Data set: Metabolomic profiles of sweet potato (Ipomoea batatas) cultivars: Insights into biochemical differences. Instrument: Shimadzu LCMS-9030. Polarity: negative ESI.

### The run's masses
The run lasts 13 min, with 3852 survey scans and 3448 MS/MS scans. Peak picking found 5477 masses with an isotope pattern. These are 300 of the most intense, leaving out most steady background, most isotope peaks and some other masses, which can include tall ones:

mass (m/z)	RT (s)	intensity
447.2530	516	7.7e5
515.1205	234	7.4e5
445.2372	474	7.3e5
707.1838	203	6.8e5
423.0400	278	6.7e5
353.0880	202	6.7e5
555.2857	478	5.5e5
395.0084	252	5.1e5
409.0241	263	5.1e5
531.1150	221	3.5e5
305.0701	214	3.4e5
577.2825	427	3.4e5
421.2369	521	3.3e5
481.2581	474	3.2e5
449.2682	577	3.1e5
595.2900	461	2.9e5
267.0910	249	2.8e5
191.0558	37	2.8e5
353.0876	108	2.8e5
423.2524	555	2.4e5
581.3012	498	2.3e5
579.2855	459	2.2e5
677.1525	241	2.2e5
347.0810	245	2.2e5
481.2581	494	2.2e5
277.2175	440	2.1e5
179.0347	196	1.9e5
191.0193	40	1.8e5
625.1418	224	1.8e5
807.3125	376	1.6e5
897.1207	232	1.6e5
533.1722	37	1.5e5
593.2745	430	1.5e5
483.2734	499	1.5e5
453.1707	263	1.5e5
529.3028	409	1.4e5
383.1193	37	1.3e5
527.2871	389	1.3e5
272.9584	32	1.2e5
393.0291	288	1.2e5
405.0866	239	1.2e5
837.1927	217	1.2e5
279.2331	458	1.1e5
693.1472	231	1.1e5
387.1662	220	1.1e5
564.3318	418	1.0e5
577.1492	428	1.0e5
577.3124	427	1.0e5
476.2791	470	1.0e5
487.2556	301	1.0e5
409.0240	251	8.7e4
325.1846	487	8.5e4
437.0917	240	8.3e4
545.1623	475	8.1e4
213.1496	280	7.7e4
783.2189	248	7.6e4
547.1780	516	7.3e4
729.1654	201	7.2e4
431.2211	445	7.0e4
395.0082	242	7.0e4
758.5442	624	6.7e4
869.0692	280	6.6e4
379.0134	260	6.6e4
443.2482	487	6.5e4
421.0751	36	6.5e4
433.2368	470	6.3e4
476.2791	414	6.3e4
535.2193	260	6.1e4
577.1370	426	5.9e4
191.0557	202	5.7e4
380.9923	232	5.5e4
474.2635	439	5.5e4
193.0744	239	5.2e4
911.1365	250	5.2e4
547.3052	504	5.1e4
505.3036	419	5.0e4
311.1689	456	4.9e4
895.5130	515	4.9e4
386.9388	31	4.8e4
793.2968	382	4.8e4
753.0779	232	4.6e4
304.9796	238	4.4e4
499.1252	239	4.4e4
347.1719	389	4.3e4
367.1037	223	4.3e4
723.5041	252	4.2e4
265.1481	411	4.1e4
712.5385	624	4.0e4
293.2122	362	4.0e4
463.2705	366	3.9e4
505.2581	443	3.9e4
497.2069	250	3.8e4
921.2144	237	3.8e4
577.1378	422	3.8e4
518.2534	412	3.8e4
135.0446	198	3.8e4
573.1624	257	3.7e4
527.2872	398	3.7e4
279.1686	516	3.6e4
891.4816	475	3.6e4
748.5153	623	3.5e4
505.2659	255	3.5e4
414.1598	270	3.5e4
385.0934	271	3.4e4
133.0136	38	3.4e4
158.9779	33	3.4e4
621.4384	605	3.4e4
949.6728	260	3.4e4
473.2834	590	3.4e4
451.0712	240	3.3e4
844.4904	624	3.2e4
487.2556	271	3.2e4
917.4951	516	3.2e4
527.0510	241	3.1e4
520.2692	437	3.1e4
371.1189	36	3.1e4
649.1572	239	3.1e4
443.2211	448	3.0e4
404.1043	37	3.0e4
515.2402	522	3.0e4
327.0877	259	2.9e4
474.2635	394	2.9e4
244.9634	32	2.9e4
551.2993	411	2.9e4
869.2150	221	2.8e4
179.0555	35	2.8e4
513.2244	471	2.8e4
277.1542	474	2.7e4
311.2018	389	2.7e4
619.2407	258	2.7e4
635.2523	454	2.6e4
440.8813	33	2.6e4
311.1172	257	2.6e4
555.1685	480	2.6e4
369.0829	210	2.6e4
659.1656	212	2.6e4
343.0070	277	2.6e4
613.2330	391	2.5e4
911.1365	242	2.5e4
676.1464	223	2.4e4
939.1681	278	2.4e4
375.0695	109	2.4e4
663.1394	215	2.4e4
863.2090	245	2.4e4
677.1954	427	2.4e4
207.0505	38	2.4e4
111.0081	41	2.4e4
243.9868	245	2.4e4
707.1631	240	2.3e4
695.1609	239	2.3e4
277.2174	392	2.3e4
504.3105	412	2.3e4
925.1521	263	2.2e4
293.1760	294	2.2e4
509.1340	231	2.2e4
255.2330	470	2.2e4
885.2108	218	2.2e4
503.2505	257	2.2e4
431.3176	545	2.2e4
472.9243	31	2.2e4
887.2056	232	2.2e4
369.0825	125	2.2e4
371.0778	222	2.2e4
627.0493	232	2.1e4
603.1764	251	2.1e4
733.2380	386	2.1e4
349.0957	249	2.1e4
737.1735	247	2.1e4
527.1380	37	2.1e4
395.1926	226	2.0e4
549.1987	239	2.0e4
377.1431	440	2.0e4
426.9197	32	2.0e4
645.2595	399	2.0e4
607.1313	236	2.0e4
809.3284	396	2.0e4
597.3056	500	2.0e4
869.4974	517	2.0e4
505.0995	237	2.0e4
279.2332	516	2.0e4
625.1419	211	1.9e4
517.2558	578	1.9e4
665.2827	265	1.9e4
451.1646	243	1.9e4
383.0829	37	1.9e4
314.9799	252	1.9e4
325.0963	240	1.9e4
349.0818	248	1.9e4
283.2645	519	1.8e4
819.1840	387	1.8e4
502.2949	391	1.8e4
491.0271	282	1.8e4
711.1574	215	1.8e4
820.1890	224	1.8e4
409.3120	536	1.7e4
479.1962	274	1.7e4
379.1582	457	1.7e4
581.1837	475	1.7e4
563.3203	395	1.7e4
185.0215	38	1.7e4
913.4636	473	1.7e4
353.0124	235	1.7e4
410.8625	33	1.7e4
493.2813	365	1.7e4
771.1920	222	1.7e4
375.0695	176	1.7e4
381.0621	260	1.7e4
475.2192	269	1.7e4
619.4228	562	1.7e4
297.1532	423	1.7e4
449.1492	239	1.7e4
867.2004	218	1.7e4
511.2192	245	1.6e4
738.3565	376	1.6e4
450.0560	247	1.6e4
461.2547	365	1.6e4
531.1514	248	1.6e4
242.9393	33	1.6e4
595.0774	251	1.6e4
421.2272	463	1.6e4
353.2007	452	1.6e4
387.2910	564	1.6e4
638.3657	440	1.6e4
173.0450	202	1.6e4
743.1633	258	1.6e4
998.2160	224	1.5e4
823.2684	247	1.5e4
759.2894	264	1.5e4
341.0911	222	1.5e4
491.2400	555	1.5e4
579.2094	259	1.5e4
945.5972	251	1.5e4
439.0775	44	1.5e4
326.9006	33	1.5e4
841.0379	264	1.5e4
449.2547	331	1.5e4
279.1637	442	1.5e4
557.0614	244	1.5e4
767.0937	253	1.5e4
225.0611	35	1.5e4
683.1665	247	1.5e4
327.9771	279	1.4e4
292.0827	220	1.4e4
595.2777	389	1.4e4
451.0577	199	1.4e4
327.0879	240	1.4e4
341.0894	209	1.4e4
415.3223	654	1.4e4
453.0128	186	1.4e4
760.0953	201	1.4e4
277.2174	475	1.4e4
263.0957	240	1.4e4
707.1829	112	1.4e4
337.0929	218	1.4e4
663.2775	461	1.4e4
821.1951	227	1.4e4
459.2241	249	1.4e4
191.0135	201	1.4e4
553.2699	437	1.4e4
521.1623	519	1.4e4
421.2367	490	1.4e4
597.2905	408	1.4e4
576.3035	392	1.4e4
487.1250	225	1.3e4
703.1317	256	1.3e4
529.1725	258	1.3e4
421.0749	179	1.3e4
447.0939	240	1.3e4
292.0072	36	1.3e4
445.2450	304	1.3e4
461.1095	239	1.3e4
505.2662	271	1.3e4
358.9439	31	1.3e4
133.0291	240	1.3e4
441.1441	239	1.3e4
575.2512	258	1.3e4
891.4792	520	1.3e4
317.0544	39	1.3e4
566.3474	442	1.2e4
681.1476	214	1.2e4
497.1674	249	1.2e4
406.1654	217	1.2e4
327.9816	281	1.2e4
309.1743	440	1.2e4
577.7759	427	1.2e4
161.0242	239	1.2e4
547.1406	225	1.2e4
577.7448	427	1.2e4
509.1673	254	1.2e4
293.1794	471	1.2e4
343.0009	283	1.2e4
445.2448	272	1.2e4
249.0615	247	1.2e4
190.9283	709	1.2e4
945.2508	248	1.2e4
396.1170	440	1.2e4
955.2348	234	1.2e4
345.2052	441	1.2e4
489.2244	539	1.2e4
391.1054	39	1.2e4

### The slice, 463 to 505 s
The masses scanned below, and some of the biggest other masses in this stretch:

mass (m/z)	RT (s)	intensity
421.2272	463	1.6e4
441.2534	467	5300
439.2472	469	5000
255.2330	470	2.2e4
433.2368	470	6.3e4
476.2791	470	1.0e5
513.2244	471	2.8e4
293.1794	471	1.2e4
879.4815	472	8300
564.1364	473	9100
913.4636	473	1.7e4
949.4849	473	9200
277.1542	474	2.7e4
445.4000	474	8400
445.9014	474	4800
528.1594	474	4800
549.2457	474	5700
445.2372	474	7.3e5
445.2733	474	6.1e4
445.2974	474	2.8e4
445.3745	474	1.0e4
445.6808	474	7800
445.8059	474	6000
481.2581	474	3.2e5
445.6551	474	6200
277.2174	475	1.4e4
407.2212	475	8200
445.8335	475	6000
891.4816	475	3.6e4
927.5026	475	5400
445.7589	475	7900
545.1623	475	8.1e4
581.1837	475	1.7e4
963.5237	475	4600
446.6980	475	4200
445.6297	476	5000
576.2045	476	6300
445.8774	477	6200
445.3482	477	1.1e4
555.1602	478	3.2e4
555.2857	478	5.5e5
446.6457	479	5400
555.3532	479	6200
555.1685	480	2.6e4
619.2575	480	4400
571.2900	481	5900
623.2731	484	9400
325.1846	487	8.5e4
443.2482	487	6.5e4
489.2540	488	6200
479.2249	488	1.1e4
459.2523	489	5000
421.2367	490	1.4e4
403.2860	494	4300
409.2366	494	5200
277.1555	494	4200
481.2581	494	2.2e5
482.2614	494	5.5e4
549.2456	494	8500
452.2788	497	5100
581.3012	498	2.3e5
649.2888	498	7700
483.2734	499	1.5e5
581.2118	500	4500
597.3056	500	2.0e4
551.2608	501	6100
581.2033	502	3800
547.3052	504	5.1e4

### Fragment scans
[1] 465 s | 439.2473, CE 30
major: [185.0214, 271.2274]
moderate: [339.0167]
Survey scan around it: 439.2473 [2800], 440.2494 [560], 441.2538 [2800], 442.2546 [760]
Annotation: The ion is C20H40O8P-. Another ion of the same compound would help confirm this. Confidence 0.92.
Annotated peaks: 185.0214 = C4H10O6P- | 271.2274 = C16H31O3-

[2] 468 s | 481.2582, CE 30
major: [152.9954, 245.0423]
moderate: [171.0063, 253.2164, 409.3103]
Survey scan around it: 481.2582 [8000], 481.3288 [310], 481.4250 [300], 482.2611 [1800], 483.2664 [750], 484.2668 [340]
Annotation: LPG 16:1, C22H43O9P, [M-H]-; lysophosphatidylglycerol by its class-specific fragments. The chain is known only by its carbons and double bonds.
Annotated peaks: 152.9954 = C3H6O5P- | 171.0063 = C3H8O6P- | 245.0423 = C6H14O8P- | 253.2164 = C16H29O2-

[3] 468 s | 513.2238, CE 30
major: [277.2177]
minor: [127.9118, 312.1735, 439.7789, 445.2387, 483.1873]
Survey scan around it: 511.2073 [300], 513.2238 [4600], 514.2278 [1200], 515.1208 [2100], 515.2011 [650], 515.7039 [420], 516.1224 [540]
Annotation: Likely formula C22H39O7P ([M-H+HCOONa]-, ion C23H39NaO9P-). Confidence 0.91. Likely class: Glycerophospholipids. Another ion of the same compound would help confirm this.
Annotated peaks: 277.2177 = C18H29O2-

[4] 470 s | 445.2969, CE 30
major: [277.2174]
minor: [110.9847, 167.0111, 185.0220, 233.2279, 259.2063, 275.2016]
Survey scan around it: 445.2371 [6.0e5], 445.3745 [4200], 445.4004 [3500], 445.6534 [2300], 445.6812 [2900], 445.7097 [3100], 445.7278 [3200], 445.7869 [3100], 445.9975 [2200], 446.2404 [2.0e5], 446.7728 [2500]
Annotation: Tentative composition C25H42NaO5-. Another ion of the same compound would help confirm this. Confidence 0.64. The spectrum may be mixed.
Annotated peaks: 277.2174 = C18H29O2-

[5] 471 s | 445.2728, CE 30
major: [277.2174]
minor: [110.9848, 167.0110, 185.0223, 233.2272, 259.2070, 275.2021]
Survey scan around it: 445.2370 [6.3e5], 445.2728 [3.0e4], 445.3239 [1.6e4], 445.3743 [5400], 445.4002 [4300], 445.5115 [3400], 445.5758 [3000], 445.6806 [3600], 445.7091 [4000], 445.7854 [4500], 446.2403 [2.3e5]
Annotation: Tentative composition C23H42O6P-. Another ion of the same compound would help confirm this. Confidence 0.83. The spectrum may be mixed.
Annotated peaks: 277.2174 = C18H29O2-

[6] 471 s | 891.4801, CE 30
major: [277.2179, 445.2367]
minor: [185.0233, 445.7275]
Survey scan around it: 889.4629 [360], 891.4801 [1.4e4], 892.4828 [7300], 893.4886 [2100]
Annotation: Comes out with scan 3, and together they fit one molecule, C22H39O7P, as [M-H+HCOONa]- there and [2M-H]- here. The ion is then C44H77O14P2-.
Annotated peaks: 277.2179 = C18H29O2-

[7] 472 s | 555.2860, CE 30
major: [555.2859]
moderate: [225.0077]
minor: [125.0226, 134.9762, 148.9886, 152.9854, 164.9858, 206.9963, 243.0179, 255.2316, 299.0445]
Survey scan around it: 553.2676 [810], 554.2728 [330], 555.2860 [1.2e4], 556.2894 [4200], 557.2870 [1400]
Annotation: The ion is C25H47O11S-. Confidence 0.99.
Annotated peaks: 134.9762 = C3H3O4S- | 152.9854 = C3H5O5S- | 164.9858 = C4H5O5S- | 206.9963 = C6H7O6S- | 225.0077 = C6H9O7S- | 243.0179 = C6H11O8S- | 255.2316 = C16H31O2- | 299.0445 = C9H15O9S- | 555.2859 = C25H47O11S- (precursor)

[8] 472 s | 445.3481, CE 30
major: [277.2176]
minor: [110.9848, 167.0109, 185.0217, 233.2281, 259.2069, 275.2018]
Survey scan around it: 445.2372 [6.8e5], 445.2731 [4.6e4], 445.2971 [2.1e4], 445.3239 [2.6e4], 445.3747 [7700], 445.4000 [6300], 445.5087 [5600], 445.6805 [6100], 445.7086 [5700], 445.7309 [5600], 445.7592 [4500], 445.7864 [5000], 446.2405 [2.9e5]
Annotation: Likely multiply charged ion. Another ion of the same compound would help confirm this. Confidence 0.90. The spectrum may be mixed.

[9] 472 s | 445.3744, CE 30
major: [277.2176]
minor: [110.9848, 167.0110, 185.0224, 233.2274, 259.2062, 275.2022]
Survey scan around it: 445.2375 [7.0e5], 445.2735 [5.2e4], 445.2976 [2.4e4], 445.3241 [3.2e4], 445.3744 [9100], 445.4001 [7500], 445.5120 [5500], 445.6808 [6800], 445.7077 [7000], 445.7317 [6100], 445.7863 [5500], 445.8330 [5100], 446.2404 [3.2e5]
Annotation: Likely multiply charged ion. Another ion of the same compound would help confirm this. Confidence 0.90. The spectrum may be mixed.

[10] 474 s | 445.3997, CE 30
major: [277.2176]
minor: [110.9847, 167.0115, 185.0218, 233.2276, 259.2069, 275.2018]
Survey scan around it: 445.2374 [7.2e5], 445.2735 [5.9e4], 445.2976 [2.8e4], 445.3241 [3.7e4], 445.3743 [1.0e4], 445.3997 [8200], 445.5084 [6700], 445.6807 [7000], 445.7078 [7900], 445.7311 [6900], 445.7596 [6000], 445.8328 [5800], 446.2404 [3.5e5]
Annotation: Likely multiply charged ion. Another ion of the same compound would help confirm this. Confidence 0.90. The spectrum may be mixed.

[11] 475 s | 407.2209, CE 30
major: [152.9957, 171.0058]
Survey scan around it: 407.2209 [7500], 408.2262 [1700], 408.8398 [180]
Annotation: Probably LPA 16:1, C19H37O7P, as [M-H]-. Confidence 0.83.
Annotated peaks: 152.9957 = C3H6O5P- | 171.0058 = C3H8O6P-

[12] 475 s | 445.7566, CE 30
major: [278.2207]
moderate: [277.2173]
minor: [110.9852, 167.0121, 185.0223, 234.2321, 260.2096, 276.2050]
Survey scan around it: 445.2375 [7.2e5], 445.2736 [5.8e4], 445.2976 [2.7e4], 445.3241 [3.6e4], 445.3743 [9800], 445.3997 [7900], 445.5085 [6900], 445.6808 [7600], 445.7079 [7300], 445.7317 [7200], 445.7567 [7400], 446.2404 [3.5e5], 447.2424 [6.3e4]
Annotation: Likely multiply charged ion. Another ion of the same compound would help confirm this. Confidence 0.90. The spectrum may be mixed.

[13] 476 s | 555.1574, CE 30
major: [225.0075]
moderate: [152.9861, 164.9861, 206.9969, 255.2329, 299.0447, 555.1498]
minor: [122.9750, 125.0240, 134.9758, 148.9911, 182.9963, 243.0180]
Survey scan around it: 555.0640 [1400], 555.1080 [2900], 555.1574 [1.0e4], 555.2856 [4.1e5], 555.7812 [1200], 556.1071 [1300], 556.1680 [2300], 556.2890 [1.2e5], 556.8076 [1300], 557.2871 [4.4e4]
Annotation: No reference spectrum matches. Tentative formulas, best first: C22H35O12S2-, score 0.57. If C22H35O12S2-: assigned product ions: 299.0447 C9H15O9S-, 255.2329 C16H31O2-, 243.0180 C6H11O8S-, 225.0075 C6H9O7S-, 206.9969 C6H7O6S-, 182.9963 C4H7O6S-, 164.9861 C4H5O5S-, 152.9861 C3H5O5S-, 148.9911 C4H5O4S-, 125.0240 C6H5O3-, 122.9750 C2H3O4S-. The spectrum may be mixed.

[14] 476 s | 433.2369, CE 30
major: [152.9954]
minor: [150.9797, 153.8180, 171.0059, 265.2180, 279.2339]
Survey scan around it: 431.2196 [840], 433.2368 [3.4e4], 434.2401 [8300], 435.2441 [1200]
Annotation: Probably LPA 18:2, C21H39O7P, as [M-H]-. Confidence 0.83.
Annotated peaks: 152.9954 = C3H6O5P- | 265.2180 = C17H29O2-

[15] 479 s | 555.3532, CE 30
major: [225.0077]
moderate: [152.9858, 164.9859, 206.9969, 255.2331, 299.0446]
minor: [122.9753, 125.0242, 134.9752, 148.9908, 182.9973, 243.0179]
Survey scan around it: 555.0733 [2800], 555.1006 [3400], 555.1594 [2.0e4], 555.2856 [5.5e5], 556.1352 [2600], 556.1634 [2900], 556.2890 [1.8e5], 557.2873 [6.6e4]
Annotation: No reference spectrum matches. Tentative formulas, best first: C24H52N4O8P-, score 0.60. If C24H52N4O8P-: fragment formulas: 255.2331 C16H31O2-, 243.0179 C8H8N2O5P-, 225.0077 C8H6N2O4P-, 182.9973 C6H4N2O3P-, 125.0242 C6H5O3-. The spectrum may be mixed.

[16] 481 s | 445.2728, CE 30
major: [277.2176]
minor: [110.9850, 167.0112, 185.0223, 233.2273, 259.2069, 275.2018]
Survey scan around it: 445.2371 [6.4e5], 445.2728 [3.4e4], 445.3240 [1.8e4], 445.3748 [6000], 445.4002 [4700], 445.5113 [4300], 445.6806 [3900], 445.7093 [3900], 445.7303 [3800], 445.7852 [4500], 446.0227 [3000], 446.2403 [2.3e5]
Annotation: Tentative composition C23H42O6P-. Another ion of the same compound would help confirm this. Confidence 0.81. The spectrum may be mixed.
Annotated peaks: 277.2176 = C18H29O2-

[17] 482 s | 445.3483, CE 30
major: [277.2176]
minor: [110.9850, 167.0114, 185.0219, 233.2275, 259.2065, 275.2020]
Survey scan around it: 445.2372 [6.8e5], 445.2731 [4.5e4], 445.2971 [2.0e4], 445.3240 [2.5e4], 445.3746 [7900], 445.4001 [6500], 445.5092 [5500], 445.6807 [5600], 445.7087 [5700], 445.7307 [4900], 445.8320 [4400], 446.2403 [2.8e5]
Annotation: Likely multiply charged ion. Another ion of the same compound would help confirm this. Confidence 0.90. The spectrum may be mixed.

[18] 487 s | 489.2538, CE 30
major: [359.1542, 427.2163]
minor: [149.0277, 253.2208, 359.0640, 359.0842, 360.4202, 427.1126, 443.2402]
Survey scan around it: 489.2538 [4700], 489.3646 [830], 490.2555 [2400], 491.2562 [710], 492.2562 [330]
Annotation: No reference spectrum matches. Tentative formulas, best first: C24H41O8S-, score 0.39.

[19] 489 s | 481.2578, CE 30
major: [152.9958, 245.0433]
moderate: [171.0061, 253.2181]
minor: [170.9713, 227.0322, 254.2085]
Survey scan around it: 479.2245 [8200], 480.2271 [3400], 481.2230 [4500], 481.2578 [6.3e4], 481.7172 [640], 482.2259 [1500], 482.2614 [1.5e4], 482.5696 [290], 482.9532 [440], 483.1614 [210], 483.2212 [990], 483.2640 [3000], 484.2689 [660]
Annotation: Lipid: LPG 16:1 (C22H43O9P, [M-H]-). Double-bond position and branching are not determined.
Annotated peaks: 152.9958 = C3H6O5P- | 171.0061 = C3H8O6P- | 245.0433 = C6H14O8P- | 253.2181 = C16H29O2-

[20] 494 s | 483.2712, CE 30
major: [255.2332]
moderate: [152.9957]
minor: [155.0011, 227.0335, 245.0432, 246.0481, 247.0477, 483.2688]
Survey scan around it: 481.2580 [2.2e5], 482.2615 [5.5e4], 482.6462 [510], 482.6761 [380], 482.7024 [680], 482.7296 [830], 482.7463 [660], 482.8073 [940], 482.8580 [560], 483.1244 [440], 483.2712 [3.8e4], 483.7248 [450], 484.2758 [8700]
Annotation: [M-H]- of LPG 16:0, C22H45O9P (rule-based lipid annotation). Branching and the place of the chain on the backbone are not determined.
Annotated peaks: 152.9957 = C3H6O5P- | 255.2332 = C16H31O2- | 483.2688 = C22H44O9P- (precursor)

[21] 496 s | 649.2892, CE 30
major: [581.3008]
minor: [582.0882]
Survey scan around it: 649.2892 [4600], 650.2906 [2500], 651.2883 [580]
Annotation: A weak lead: SQMG 18:1, C27H50O11S, [M-H+HCOONa]-. Another ion of the same compound would help confirm this. Confidence 0.53.
Annotated peaks: 581.3008 = C27H49O11S- (CHNaO2 lost)

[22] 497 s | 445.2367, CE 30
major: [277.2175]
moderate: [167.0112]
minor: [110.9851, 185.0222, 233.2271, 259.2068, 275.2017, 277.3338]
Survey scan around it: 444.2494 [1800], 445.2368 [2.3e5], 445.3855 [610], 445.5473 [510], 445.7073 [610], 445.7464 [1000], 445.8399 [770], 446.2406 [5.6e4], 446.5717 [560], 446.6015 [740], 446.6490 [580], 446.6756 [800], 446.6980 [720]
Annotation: This mass peaks at the same time as that of scan 3, and together they fit one molecule, C22H39O7P, as [M-H+HCOONa]- there and [M-H]- here. That would make the ion C22H38O7P-.
Annotated peaks: 110.9851 = CH4O4P- | 167.0112 = C4H8O5P- | 277.2175 = C18H29O2-
Chance of each structure for C22H39O7P [M-H]-: CCC=CCC=CCC=CCCCCCCCC(=O)OCC(O)COP(=O)(O)OC (in silico) 0.13 | CCC=CCC=CCC=CCCCCCCCC(=O)OC(CO)COP(=O)(O)OC (in silico) 0.04 | something else 0.83

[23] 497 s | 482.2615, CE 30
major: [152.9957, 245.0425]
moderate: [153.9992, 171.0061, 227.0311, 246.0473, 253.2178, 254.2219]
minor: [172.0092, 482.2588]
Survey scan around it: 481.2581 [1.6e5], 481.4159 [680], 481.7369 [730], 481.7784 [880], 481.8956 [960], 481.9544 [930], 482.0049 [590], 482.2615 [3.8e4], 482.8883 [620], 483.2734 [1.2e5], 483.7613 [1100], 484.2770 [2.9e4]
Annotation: Tentative composition C22H42O9P-. The selected precursor is its M+1 isotope peak. Confidence 0.67.

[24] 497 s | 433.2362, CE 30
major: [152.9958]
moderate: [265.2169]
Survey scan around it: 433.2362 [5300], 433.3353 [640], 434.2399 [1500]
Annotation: Probably LPA 18:2, C21H39O7P, as [M-H]-. Confidence 0.83.
Annotated peaks: 152.9958 = C3H6O5P- | 265.2169 = C17H29O2-

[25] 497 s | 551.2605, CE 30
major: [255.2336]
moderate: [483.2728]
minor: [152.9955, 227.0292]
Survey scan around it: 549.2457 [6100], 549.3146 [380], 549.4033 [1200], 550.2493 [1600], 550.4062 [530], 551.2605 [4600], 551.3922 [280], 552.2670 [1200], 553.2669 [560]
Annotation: Appears at about the same time as scan 20, and the two masses fit one molecule, C22H45O9P, as [M-H]- there and [M-H+HCOONa]- here. Probably LPG 16:0, C22H45O9P, as [M-H+HCOONa]-. Another ion of the same compound would help confirm this. Confidence 0.75.
Annotated peaks: 227.0292 = C4H13NaO7P- | 255.2336 = C16H31O2- | 483.2728 = C22H44O9P- (CHNaO2 lost)

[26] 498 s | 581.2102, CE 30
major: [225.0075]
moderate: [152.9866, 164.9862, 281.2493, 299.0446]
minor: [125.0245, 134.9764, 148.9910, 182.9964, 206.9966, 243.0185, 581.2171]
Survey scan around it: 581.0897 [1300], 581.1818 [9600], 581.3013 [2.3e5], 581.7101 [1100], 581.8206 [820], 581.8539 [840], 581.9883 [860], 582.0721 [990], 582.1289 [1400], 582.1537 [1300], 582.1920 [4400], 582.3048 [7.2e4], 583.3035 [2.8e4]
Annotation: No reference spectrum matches. Tentative formulas, best first: C28H37O11S-, score 0.08. Fragments with one fitting formula: 125.0245 C6H5O3-. The spectrum may be mixed.

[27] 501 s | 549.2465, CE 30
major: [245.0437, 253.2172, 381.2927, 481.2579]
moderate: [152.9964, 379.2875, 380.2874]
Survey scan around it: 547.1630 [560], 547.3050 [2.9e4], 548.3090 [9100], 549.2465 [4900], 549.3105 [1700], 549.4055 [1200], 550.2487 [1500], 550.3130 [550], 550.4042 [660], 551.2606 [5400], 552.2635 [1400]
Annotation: This mass peaks at the same time as that of scan 19, and the two masses fit one molecule, C22H43O9P, as [M-H]- there and [M-H+HCOONa]- here. That would make the ion C23H43NaO11P-.
Annotated peaks: 253.2172 = C16H29O2- | 481.2579 = C22H42O9P- (CHNaO2 lost)

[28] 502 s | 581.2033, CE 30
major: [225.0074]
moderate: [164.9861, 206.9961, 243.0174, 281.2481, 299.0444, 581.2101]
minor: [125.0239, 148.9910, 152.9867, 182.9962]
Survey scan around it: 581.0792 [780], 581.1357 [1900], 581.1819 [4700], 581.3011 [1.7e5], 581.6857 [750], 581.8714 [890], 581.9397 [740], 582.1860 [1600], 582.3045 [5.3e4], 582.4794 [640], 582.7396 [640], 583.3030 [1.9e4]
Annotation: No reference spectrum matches. Tentative formulas, best first: C28H37O11S-, score 0.11. The spectrum may be mixed.

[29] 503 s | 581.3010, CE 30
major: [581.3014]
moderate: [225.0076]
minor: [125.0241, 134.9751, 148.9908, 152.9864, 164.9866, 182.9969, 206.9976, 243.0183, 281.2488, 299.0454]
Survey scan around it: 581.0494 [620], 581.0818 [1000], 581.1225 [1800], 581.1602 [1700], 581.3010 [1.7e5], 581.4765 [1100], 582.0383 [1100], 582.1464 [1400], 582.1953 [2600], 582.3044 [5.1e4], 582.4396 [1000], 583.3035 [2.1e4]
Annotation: Appears at about the same time as scan 21, and together they fit one molecule, C27H50O11S, as [M-H+HCOONa]- there and [M-H]- here. A weak lead: SQMG 18:1, C27H50O11S, [M-H]-. Confidence 0.59.
Annotated peaks: 125.0241 = C6H5O3- | 134.9751 = C3H3O4S- | 148.9908 = C4H5O4S- | 152.9864 = C3H5O5S- | 164.9866 = C4H5O5S- | 182.9969 = C4H7O6S- | 206.9976 = C6H7O6S- | 225.0076 = C6H9O7S- | 243.0183 = C6H11O8S- | 281.2488 = C18H33O2- | 299.0454 = C9H15O9S- | 581.3014 = C27H49O11S- (precursor)

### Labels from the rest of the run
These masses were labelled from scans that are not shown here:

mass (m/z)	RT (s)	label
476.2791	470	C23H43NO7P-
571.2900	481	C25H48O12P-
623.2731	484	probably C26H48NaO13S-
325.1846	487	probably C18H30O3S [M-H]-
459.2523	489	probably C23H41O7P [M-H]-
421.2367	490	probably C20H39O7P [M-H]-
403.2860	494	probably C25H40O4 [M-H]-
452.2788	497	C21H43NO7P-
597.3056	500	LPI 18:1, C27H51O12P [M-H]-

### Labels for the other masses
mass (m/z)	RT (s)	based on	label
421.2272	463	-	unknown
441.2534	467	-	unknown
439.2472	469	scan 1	probably C20H40O8P-
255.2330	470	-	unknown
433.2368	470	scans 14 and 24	likely LPA 18:2, C21H39O7P [M-H]-
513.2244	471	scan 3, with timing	probably [M-H+HCOONa]- of the molecule that gives 445.2372 (C22H39O7P)
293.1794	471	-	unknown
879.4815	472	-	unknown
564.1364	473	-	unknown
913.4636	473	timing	probably [2M+Na-2H]- of the molecule that gives 445.2372 (C22H39O7P)
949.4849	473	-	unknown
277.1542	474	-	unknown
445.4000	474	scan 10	probably a multiply charged ion
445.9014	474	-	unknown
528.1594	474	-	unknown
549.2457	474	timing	probably [M-H+HCOONa]- of the molecule that gives 481.2581 (LPG 16:1)
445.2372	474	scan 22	probably C22H39O7P [M-H]-
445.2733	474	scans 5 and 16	tentatively C23H42O6P- (the spectrum may be mixed)
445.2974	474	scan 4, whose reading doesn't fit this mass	unknown
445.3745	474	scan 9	probably a multiply charged ion
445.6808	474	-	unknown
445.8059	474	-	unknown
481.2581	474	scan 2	LPG 16:1, C22H43O9P [M-H]-
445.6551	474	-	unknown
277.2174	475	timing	probably an in-source fragment of the molecule that gives 445.2372 (C22H39O7P)
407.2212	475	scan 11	likely LPA 16:1, C19H37O7P [M-H]-
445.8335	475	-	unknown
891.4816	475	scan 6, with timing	probably [2M-H]- of the molecule that gives 445.2372 (C22H39O7P)
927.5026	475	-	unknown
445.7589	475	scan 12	probably a multiply charged ion
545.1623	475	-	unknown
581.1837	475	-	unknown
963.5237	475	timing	probably [2M-H]- of the molecule that gives 481.2581 (LPG 16:1)
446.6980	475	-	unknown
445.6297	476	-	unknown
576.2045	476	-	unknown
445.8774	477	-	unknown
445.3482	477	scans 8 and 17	probably a multiply charged ion
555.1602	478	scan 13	unknown
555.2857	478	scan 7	C25H47O11S-
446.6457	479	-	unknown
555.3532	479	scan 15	unknown
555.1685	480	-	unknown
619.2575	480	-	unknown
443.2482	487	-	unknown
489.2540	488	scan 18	unknown
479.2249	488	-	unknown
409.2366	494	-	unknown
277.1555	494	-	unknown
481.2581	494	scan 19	LPG 16:1, C22H43O9P [M-H]-
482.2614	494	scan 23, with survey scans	probably an isotope peak of 481.2581
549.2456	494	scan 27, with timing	probably [M-H+HCOONa]- of the molecule that gives 481.2581 (LPG 16:1)
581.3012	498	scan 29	tentatively SQMG 18:1, C27H50O11S [M-H]-
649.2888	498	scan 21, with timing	probably [M-H+HCOONa]- of the molecule that gives 581.3012 (tentatively SQMG 18:1)
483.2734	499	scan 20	LPG 16:0, C22H45O9P [M-H]-
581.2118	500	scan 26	unknown
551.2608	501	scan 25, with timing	probably [M-H+HCOONa]- of the molecule that gives 483.2734 (LPG 16:0)
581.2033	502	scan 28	unknown
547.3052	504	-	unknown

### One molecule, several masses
- At 474 s, 5 masses probably come from one molecule, C22H39O7P: 445.2372 [M-H]-, 513.2244 [M-H+HCOONa]-, 891.4816 [2M-H]-, 913.4636 [2M+Na-2H]- and 277.2174 fragment.
- At 474 s, 3 masses probably come from one molecule, LPG 16:1 (C22H43O9P): 481.2581 [M-H]-, 549.2457 [M-H+HCOONa]- and 963.5237 [2M-H]-.
- At 494 s, 2 masses probably come from one molecule, LPG 16:1 (C22H43O9P): 481.2581 [M-H]- and 549.2456 [M-H+HCOONa]-.
- At 498 s, 2 masses probably come from one molecule, tentatively SQMG 18:1 (C27H50O11S): 581.3012 [M-H]- and 649.2888 [M-H+HCOONa]-.
- At 499 s, 2 masses probably come from one molecule, LPG 16:0 (C22H45O9P): 483.2734 [M-H]- and 551.2608 [M-H+HCOONa]-.